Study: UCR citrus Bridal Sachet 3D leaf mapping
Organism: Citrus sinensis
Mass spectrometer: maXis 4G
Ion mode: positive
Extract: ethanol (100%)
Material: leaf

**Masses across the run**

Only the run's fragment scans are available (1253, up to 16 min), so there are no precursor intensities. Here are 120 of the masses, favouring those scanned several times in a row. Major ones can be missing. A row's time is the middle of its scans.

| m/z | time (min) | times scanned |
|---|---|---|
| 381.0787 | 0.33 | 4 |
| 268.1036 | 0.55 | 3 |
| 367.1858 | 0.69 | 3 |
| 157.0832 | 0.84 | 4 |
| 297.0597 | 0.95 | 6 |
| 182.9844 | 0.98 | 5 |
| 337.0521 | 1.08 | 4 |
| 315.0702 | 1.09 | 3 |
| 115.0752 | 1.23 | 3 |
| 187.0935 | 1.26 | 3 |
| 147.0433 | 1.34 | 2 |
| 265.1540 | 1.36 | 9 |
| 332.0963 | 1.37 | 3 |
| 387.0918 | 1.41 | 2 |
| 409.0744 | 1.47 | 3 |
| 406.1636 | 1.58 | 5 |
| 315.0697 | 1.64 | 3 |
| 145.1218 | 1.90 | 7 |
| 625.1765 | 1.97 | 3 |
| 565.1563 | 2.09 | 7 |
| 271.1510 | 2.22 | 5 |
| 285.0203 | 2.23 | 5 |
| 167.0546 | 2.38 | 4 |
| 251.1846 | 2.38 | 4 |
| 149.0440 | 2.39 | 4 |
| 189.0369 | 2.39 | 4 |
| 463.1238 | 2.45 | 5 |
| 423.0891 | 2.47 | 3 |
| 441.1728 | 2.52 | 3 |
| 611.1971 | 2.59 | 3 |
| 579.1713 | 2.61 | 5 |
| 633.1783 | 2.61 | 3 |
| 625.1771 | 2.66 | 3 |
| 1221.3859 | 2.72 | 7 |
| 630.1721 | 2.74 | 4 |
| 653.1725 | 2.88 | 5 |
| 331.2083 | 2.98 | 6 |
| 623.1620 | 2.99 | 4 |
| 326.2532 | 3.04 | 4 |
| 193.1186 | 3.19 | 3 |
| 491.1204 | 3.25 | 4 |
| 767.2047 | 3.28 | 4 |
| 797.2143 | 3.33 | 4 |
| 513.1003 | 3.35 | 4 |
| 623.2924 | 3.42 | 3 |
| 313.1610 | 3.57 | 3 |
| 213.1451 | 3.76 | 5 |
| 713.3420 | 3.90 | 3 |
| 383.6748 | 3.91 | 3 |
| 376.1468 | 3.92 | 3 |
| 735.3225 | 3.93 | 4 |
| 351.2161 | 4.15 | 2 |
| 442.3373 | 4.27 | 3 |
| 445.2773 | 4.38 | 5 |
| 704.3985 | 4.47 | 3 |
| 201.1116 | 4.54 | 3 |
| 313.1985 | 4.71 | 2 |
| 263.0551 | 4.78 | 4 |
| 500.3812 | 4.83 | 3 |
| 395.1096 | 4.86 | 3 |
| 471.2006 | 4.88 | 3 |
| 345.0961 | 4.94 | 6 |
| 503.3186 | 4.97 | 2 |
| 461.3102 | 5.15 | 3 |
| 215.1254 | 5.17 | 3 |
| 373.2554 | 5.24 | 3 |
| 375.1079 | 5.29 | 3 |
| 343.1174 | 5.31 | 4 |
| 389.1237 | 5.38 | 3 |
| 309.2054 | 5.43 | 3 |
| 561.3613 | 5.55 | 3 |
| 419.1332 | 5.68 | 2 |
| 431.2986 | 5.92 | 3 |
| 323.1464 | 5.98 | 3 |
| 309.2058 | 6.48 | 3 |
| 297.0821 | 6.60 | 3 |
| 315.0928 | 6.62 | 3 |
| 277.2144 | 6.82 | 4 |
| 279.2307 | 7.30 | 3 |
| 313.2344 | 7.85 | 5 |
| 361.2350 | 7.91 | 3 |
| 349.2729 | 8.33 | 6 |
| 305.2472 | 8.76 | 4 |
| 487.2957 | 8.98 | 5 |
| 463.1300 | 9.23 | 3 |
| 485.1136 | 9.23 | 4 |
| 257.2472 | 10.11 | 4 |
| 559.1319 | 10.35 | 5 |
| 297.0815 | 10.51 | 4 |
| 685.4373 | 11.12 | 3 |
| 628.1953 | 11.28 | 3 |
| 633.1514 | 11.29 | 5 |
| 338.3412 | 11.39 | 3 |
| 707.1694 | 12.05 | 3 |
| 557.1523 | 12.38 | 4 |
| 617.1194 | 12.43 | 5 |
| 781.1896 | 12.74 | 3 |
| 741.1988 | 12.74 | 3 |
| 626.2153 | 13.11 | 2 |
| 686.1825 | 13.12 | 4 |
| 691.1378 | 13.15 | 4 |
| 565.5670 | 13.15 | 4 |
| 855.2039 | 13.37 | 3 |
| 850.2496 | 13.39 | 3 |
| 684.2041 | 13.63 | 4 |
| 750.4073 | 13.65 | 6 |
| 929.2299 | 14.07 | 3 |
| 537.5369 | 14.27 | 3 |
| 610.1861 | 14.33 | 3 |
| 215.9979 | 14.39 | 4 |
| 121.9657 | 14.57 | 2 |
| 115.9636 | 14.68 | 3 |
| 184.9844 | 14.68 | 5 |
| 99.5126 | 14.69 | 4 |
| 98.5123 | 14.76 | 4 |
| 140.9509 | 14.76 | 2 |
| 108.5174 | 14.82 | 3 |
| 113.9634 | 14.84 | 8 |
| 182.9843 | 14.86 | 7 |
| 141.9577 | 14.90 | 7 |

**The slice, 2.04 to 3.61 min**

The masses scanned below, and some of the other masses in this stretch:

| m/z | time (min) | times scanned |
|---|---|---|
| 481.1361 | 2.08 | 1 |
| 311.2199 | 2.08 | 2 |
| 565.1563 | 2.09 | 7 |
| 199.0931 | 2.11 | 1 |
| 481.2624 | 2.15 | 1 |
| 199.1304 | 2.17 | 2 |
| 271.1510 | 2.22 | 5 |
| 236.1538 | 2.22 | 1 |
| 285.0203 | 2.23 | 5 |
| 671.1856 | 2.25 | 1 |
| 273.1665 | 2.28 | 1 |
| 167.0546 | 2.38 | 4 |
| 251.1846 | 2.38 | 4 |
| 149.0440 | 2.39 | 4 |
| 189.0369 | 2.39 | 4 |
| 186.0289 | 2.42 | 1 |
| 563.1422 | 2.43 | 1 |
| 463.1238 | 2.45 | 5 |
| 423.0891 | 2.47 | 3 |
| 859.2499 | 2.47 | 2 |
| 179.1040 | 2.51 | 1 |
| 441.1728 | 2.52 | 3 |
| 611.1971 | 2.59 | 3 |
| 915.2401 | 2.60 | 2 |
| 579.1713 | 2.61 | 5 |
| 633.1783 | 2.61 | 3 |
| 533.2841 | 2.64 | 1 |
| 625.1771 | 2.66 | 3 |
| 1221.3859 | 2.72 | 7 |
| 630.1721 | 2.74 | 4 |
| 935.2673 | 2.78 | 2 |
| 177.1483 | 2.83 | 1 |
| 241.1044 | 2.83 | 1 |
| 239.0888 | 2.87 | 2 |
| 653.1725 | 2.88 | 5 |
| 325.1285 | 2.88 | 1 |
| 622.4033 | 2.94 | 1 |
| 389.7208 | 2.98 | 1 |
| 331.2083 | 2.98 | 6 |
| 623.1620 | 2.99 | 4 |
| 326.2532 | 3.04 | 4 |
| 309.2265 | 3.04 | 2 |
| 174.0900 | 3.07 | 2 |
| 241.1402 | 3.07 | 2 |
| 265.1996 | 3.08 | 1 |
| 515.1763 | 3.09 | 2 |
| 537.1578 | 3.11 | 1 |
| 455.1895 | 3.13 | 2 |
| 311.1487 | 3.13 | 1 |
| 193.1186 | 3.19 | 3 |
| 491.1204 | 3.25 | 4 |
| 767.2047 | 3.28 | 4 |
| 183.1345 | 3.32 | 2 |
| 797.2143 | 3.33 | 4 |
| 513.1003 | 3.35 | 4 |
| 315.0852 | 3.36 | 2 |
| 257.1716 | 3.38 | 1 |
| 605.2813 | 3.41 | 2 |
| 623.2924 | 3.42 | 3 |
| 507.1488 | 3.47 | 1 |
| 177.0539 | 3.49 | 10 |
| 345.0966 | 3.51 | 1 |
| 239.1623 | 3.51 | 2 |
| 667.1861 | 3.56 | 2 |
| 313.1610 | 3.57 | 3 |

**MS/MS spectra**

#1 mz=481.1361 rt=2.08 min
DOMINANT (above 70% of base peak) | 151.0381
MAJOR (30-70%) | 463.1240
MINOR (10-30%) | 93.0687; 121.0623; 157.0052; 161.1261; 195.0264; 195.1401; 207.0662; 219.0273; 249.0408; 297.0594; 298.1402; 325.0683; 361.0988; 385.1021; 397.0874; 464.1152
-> C18H19F2N8O6+ fits the precursor's mass; [M+H]+ of C18H18F2N8O6. Structure not assigned.
Assigned peaks:
- 93.0687 = C7H9+
- 463.1240 = C18H17F2N8O5+ loss of H2O
- 464.1152 = C18H16F2N7O6+ loss of NH3

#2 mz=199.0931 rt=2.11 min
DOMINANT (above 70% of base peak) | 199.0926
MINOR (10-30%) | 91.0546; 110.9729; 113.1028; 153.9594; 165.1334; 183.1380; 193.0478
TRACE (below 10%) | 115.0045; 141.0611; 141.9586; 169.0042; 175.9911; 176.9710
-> Ion formula probably C8H16NaO4+. This ion alone may not settle the call.

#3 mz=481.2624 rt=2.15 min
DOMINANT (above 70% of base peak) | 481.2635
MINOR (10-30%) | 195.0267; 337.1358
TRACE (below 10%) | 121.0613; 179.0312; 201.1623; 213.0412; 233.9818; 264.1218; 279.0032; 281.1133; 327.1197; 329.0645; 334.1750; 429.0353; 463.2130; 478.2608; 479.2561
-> Ion formula probably C20H42NaO11+. This ion alone may not settle the call.

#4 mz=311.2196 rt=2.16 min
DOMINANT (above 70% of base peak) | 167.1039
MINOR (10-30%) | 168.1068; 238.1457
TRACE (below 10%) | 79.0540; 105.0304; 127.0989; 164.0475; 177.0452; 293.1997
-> Ion formula probably C16H32NaO4+. A better scan would help confirm this.
Assigned peaks:
- 79.0540 = C6H7+
- 167.1039 = C8H16NaO2+ loss of C8H16O2

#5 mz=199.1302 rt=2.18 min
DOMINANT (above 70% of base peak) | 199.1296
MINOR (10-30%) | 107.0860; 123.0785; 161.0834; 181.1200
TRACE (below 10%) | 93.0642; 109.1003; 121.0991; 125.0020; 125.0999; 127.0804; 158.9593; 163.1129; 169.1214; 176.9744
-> Neutral losses: H2O to 181.1200.

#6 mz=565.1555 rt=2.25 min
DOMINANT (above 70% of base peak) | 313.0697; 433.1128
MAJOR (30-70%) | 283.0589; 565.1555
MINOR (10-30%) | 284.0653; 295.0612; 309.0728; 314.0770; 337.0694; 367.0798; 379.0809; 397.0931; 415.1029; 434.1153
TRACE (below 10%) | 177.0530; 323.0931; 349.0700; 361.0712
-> Ion C26H29O14+, likely [M+H]+ of C26H28O14; structure open.
Assigned peaks:
- 177.0530 = C10H9O3+
- 283.0589 = C16H11O5+
- 295.0612 = C17H11O5+
- 309.0728 = C18H13O5+
- 313.0697 = C17H13O6+
- 337.0694 = C19H13O6+
- 367.0798 = C20H15O7+ loss of C6H14O7
- 433.1128 = C21H21O10+ loss of C5H8O4
- 565.1555 = C26H29O14+ (precursor)
Possible structures for C26H28O14 [M+H]+ (probability):
- Isovitexin 2''-O-arabinoside, O=c1cc(-c2ccc(O)cc2)oc2cc(O)c(C3OC(CO)C(O)C(O)C3OC3OCC(O)C(O)C3O)c(O)c12 (10%)
- O=c1cc(-c2ccc(O)cc2)oc2c(C3OC(CO)C(O)C(O)C3OC3OCC(O)C(O)C3O)c(O)cc(O)c12 (6%)
- O=c1cc(-c2ccc(O)cc2)oc2c(C3OC(CO)C(O)C(O)C3OC3OC(CO)C(O)C3O)c(O)cc(O)c12 (4%)
- something else (80%)

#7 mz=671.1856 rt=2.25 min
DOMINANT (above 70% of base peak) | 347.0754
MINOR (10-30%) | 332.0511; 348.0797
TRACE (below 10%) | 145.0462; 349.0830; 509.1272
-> Ion C29H35O18+, likely [M+H]+ of C29H34O18; structure open. Likely class: Flavonoids.
Assigned peaks:
- 347.0754 = C17H15O8+
- 509.1272 = C23H25O13+ loss of C6H10O5
Possible structures for C29H34O18 [M+H]+ (probability):
- COc1cc(-c2oc3cc(O)c(OC)c(O)c3c(=O)c2OC2OC(COC3OC(CO)C(O)C(O)C3O)C(O)C(O)C2O)ccc1O (8%)
- Limocitrin 3-O-sophoroside, COc1cc(-c2oc3c(OC)c(O)cc(O)c3c(=O)c2OC2OC(CO)C(O)C(O)C2OC2OC(CO)C(O)C(O)C2O)ccc1O (3%)
- COc1cc(-c2oc3c(OC)c(O)cc(O)c3c(=O)c2OC2OC(COC3OC(CO)C(O)C(O)C3O)C(O)C(O)C2O)ccc1O (in silico) (3%)
- something else (86%)

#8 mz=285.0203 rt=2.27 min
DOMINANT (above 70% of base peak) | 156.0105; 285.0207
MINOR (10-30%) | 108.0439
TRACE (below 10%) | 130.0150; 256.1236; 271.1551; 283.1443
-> Tentatively Sulfachloropyridazine, Nc1ccc(S(=O)(=O)Nc2ccc(Cl)nn2)cc1 (C10H9ClN4O2S, [M+H]+). Likely class: Benzene and substituted derivatives.
Assigned peaks:
- 108.0439 = C6H6NO+ loss of C4H4ClN3OS
- 156.0105 = C6H6NO2S+ loss of C4H4ClN3
- 285.0207 = C10H10ClN4O2S+ (precursor)
Possible structures for C10H9ClN4O2S [M+H]+ (probability):
- Sulfachloropyridazine, Nc1ccc(S(=O)(=O)Nc2ccc(Cl)nn2)cc1 (56%)
- Sulfaclozine, Nc1ccc(S(=O)(=O)Nc2cncc(Cl)n2)cc1 (37%)
- something else (7%)

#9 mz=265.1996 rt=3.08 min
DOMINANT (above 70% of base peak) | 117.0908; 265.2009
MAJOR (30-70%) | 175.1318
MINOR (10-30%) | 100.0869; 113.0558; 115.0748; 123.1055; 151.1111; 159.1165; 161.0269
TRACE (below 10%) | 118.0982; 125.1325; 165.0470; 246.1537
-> Formula candidates: C13H29O5+ 0.18.

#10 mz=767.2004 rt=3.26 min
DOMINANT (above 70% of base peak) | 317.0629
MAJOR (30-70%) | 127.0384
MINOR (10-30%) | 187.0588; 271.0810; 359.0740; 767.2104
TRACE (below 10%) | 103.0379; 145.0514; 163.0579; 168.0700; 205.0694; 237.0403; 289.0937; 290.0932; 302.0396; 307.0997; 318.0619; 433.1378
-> Ion C34H39O20+, likely [M+H]+ of C34H38O20; structure open.
Assigned peaks:
- 103.0379 = C4H7O3+
- 127.0384 = C6H7O3+
- 163.0579 = C6H11O5+
- 187.0588 = C8H11O5+
- 205.0694 = C8H13O6+
- 237.0403 = C11H9O6+
- 271.0810 = C12H15O7+
- 307.0997 = C12H19O9+
- 317.0629 = C16H13O7+
- 359.0740 = C18H15O8+
Possible structures for C34H38O20 [M+H]+ (probability):
- COc1cc(-c2oc3cc(O)cc(O)c3c(=O)c2OC2OC(COC(=O)CC(C)(O)CC(=O)O)C(O)C(O)C2OC2OC(C)C(=O)C(O)C2O)ccc1O (in silico) (11%)
- something else (89%)

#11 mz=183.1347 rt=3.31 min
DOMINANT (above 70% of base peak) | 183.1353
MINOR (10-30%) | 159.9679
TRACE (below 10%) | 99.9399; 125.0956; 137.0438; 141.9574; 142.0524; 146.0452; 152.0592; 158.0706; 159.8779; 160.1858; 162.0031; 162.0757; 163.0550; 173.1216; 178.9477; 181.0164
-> Composition C9H20NaO2+; not identified further. This ion alone may not settle the call.

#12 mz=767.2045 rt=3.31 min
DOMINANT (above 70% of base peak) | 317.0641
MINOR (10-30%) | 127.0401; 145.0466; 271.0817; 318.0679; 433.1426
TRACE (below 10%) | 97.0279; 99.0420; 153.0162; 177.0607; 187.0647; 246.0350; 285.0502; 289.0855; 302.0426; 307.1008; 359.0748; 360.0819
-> Ion C34H39O20+, likely [M+H]+ of C34H38O20; structure open.
Assigned peaks:
- 97.0279 = C5H5O2+
- 153.0162 = C7H5O4+
- 271.0817 = C12H15O7+
- 289.0855 = C19H13O3+
- 317.0641 = C16H13O7+
- 359.0748 = C18H15O8+
Possible structures for C34H38O20 [M+H]+ (probability):
- COc1cc(-c2oc3cc(O)cc(O)c3c(=O)c2OC2OC(COC(=O)CC(C)(O)CC(=O)O)C(O)C(O)C2OC2OC(C)C(=O)C(O)C2O)ccc1O (in silico) (11%)
- something else (89%)

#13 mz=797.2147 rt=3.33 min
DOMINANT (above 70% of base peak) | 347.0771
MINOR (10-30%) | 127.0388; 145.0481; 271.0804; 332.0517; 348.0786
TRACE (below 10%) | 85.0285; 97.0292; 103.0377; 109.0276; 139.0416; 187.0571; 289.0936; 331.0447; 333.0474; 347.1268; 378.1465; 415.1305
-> Ion C35H41O21+, likely [M+H]+ of C35H40O21; structure open.
Assigned peaks:
- 85.0285 = C4H5O2+
- 97.0292 = C5H5O2+
- 103.0377 = C4H7O3+
- 127.0388 = C6H7O3+
- 145.0481 = C6H9O4+
- 271.0804 = C12H15O7+
- 331.0447 = C16H11O8+
- 347.0771 = C17H15O8+
- 347.1268 = C22H19O4+
- 415.1305 = C29H19O3+

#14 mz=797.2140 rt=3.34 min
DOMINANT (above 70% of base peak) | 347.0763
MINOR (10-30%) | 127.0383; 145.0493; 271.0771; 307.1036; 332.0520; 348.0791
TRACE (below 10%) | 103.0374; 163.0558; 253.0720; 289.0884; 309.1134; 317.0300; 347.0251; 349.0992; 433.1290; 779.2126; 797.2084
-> Ion C35H41O21+, likely [M+H]+ of C35H40O21; structure open.
Assigned peaks:
- 103.0374 = C4H7O3+
- 127.0383 = C6H7O3+
- 145.0493 = C6H9O4+
- 289.0884 = C12H17O8+
- 307.1036 = C12H19O9+
- 347.0763 = C17H15O8+
- 797.2084 = C35H41O21+ (precursor)

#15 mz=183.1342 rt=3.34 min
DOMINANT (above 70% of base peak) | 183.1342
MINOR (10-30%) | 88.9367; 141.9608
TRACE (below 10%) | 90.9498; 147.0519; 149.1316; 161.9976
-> Ion formula probably C9H20NaO2+. This ion alone may not settle the call.

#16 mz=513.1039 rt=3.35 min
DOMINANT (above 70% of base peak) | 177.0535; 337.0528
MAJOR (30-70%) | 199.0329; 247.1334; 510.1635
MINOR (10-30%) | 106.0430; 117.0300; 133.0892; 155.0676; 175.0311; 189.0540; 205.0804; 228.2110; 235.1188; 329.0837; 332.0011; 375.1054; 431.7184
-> Ion formula probably C23H22NaO12+. A better scan would help confirm this.

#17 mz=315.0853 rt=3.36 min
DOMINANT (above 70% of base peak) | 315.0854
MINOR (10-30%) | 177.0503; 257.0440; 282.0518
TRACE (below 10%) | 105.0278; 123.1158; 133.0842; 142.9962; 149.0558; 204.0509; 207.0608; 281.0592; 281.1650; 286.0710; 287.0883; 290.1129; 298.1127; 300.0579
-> Ion formula probably C17H15O6+.

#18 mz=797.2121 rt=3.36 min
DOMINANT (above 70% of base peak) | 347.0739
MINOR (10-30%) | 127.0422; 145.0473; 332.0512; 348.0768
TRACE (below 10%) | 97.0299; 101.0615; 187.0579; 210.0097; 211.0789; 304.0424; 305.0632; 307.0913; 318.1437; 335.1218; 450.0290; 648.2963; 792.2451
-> Ion formula probably C35H41O21+.
Assigned peaks:
- 187.0579 = C8H11O5+
- 211.0789 = C7H15O7+
- 305.0632 = C15H13O7+
- 347.0739 = C17H15O8+

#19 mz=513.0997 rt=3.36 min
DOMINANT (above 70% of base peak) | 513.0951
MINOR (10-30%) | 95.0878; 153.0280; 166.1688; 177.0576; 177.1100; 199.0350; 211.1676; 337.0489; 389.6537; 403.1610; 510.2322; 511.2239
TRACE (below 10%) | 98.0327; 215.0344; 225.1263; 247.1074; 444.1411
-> Ion formula probably C23H22NaO12+.

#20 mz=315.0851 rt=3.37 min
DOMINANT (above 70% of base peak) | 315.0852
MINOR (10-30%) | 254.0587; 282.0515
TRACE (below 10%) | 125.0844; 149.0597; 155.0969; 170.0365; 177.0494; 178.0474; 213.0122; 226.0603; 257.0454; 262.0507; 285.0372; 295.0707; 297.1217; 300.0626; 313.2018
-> Ion C17H15O6+, likely [M+H]+ of C17H14O6; structure open.

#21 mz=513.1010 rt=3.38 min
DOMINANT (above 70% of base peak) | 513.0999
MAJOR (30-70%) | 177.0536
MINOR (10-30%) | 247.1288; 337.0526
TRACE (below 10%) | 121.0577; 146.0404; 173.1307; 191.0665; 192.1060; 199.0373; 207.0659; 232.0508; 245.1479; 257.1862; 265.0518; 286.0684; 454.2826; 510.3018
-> Ion formula probably C23H22NaO12+.
Assigned peaks:
- 177.0536 = C10H9O3+
- 191.0665 = C9H12NaO3+
- 207.0659 = C11H11O4+
- 513.0999 = C23H22NaO12+ (precursor)

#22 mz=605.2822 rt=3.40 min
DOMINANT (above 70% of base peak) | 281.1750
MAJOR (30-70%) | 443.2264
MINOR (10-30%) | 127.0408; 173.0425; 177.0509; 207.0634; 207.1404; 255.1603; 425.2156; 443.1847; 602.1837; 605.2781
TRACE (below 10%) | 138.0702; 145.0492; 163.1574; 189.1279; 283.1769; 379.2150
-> Neutral losses: C6H10O5 to 443.2264, C6H12O6 to 425.2156, C12H20O10 to 281.1750.

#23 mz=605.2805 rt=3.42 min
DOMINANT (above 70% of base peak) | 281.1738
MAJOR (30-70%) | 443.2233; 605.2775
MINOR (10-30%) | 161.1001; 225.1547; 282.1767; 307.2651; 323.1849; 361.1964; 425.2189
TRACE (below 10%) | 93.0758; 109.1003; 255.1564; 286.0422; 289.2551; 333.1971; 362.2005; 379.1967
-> Neutral losses: C6H10O5 to 443.2233, C6H12O6 to 425.2189, C12H20O10 to 281.1738.

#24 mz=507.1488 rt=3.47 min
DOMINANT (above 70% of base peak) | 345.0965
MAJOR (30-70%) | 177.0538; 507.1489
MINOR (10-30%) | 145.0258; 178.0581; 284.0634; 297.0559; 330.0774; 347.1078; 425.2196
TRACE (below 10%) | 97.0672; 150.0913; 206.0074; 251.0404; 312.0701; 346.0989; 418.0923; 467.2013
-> Ion formula probably C24H27O12+.
Assigned peaks:
- 177.0538 = C10H9O3+
- 251.0404 = C8H11O9+
- 345.0965 = C18H17O7+ loss of C6H10O5
- 507.1489 = C24H27O12+ (precursor)
Possible structures for C24H26O12 [M+H]+ (probability):
- COc1cc(O)c2c(=O)cc(-c3cc(OC)c(OC4OC(CO)C(O)C(O)C4O)c(OC)c3)oc2c1 (7%)
- Lethedoside c, COc1cc(OC2OC(CO)C(O)C(O)C2O)c2c(=O)cc(-c3cc(O)c(OC)c(OC)c3)oc2c1 (5%)
- something else (88%)

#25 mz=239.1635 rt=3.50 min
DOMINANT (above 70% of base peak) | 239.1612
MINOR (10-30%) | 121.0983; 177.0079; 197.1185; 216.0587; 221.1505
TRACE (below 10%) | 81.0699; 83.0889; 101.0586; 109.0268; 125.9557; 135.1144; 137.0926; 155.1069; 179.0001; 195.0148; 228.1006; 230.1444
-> Ion formula probably C14H23O3+.

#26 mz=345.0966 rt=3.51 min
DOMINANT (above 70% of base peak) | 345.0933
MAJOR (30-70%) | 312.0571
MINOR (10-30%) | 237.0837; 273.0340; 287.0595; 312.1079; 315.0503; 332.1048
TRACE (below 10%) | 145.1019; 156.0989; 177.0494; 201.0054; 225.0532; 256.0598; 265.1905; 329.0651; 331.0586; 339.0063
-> Ion formula probably C18H17O7+.

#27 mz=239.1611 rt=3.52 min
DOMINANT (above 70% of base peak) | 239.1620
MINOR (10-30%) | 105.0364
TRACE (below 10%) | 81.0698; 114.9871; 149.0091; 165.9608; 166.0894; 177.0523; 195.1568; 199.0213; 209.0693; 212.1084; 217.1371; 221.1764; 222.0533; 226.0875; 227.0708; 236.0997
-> No confident match or formula.

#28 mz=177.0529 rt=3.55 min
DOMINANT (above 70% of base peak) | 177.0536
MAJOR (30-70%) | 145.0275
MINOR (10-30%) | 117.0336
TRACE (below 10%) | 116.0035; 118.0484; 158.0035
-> Ion formula probably C10H9O3+. May be an in-source fragment.
Assigned peaks:
- 117.0336 = C8H5O+ loss of C2H4O2
- 145.0275 = C9H5O2+ loss of CH4O
- 177.0536 = C10H9O3+ (precursor)

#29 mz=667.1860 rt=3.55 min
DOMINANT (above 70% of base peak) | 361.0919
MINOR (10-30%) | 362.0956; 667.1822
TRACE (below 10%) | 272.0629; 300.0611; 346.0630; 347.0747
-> Ion C30H35O17+, likely [M+H]+ of C30H34O17; structure open. Likely class: Flavonoids.
Assigned peaks:
- 361.0919 = C18H17O8+
- 667.1822 = C30H35O17+ (precursor)
Possible structures for C30H34O17 [M+H]+ (probability):
- COc1cc(-c2cc(=O)c3c(O)c(OC)c(OC4OC(COC(=O)CC(C)(O)CC(=O)O)C(O)C(O)C4O)c(OC)c3o2)ccc1O (13%)
- COc1cc(-c2cc(=O)c3c(O)c(OC)c(O)c(OC)c3o2)ccc1OC1OC(COC(=O)CC(C)(O)CC(=O)O)C(O)C(O)C1O (9%)
- COc1cc(-c2cc(=O)c3c(O)c(OC)c(OC4OC(COC(=O)CC(C)(O)CC(=O)O)C(O)C(O)C4O)cc3o2)cc(OC)c1O (in silico) (7%)
- something else (71%)

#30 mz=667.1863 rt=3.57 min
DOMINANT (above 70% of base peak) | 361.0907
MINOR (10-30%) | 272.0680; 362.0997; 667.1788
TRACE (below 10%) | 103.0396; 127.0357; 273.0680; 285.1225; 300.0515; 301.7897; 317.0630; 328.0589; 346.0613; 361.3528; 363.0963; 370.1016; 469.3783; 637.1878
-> Ion C30H35O17+, likely [M+H]+ of C30H34O17; structure open. Likely class: Flavonoids.
Assigned peaks:
- 103.0396 = C4H7O3+
- 317.0630 = C16H13O7+
- 361.0907 = C18H17O8+
- 667.1788 = C30H35O17+ (precursor)

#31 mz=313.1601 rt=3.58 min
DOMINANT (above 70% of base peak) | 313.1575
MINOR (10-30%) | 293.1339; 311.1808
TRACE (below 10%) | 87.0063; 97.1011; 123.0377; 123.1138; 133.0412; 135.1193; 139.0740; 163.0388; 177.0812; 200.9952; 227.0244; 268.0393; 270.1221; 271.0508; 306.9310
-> Unknown.

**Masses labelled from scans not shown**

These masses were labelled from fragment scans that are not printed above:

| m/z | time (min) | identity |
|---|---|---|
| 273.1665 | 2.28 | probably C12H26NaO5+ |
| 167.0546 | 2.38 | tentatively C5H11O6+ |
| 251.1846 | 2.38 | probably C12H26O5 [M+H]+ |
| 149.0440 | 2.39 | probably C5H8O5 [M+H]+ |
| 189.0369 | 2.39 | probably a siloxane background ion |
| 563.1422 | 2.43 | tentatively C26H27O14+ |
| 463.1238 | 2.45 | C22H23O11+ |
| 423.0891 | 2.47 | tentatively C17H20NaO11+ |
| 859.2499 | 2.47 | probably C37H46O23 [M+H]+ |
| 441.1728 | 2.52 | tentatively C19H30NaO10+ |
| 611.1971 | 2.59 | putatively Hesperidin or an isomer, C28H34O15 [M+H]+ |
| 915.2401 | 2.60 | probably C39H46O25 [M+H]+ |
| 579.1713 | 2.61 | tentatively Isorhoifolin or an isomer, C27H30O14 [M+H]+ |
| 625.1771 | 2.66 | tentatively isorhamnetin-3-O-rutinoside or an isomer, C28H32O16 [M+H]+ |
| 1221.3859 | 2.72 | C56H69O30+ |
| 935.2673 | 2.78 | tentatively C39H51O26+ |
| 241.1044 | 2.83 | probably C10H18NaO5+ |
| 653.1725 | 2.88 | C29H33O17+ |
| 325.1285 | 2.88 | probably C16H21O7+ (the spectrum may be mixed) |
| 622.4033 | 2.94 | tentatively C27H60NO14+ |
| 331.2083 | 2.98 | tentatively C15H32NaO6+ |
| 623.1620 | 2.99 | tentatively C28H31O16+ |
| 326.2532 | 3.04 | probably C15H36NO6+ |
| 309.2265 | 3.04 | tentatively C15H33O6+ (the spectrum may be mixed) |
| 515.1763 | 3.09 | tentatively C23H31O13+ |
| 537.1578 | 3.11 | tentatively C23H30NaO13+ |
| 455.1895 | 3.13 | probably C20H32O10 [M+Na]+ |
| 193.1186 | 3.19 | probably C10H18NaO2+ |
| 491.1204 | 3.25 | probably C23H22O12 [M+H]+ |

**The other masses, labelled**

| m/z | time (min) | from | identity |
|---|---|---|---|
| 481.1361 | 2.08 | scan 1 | probably C18H18F2N8O6 [M+H]+ |
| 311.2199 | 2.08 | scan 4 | tentatively C16H32NaO4+ |
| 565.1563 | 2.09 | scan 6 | probably C26H28O14 [M+H]+ |
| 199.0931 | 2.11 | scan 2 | tentatively C8H16NaO4+ |
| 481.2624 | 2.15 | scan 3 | tentatively C20H42NaO11+ |
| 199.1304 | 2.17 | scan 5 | no label |
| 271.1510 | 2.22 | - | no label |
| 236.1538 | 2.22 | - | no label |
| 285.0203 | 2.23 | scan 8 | tentatively Sulfachloropyridazine, C10H9ClN4O2S [M+H]+, often an added standard |
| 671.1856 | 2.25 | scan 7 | probably C29H34O18 [M+H]+ |
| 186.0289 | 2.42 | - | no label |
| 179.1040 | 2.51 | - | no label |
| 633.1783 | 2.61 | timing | probably [M+Na]+ of the molecule that gives 611.1971 (putatively Hesperidin or an isomer) |
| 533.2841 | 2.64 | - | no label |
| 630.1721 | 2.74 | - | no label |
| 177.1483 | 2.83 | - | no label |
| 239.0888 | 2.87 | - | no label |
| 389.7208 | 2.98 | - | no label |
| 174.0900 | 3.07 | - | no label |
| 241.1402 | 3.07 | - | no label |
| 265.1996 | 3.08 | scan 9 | no label |
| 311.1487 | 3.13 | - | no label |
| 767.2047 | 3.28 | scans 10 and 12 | probably C34H38O20 [M+H]+ |
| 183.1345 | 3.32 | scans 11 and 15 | probably C9H20NaO2+ |
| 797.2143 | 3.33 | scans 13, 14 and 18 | probably C35H40O21 [M+H]+ |
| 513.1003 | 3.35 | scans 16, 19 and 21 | tentatively C23H22NaO12+ |
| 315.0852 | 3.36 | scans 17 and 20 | probably C17H14O6 [M+H]+ |
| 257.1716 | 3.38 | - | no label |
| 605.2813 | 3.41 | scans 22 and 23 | no label |
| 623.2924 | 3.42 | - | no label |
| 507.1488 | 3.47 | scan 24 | tentatively C24H27O12+ |
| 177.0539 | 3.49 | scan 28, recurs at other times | tentatively C10H9O3+ (perhaps background, or a peak's tail) |
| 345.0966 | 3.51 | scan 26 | tentatively C18H17O7+ |
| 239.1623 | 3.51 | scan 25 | tentatively C14H23O3+ |
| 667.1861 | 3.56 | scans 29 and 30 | probably C30H34O17 [M+H]+ |
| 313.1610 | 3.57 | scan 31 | no label |

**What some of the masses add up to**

- At 2.59 min, 2 masses probably come from one molecule, putatively Hesperidin or an isomer (C28H34O15): 611.1971 [M+H]+ and 633.1783 [M+Na]+.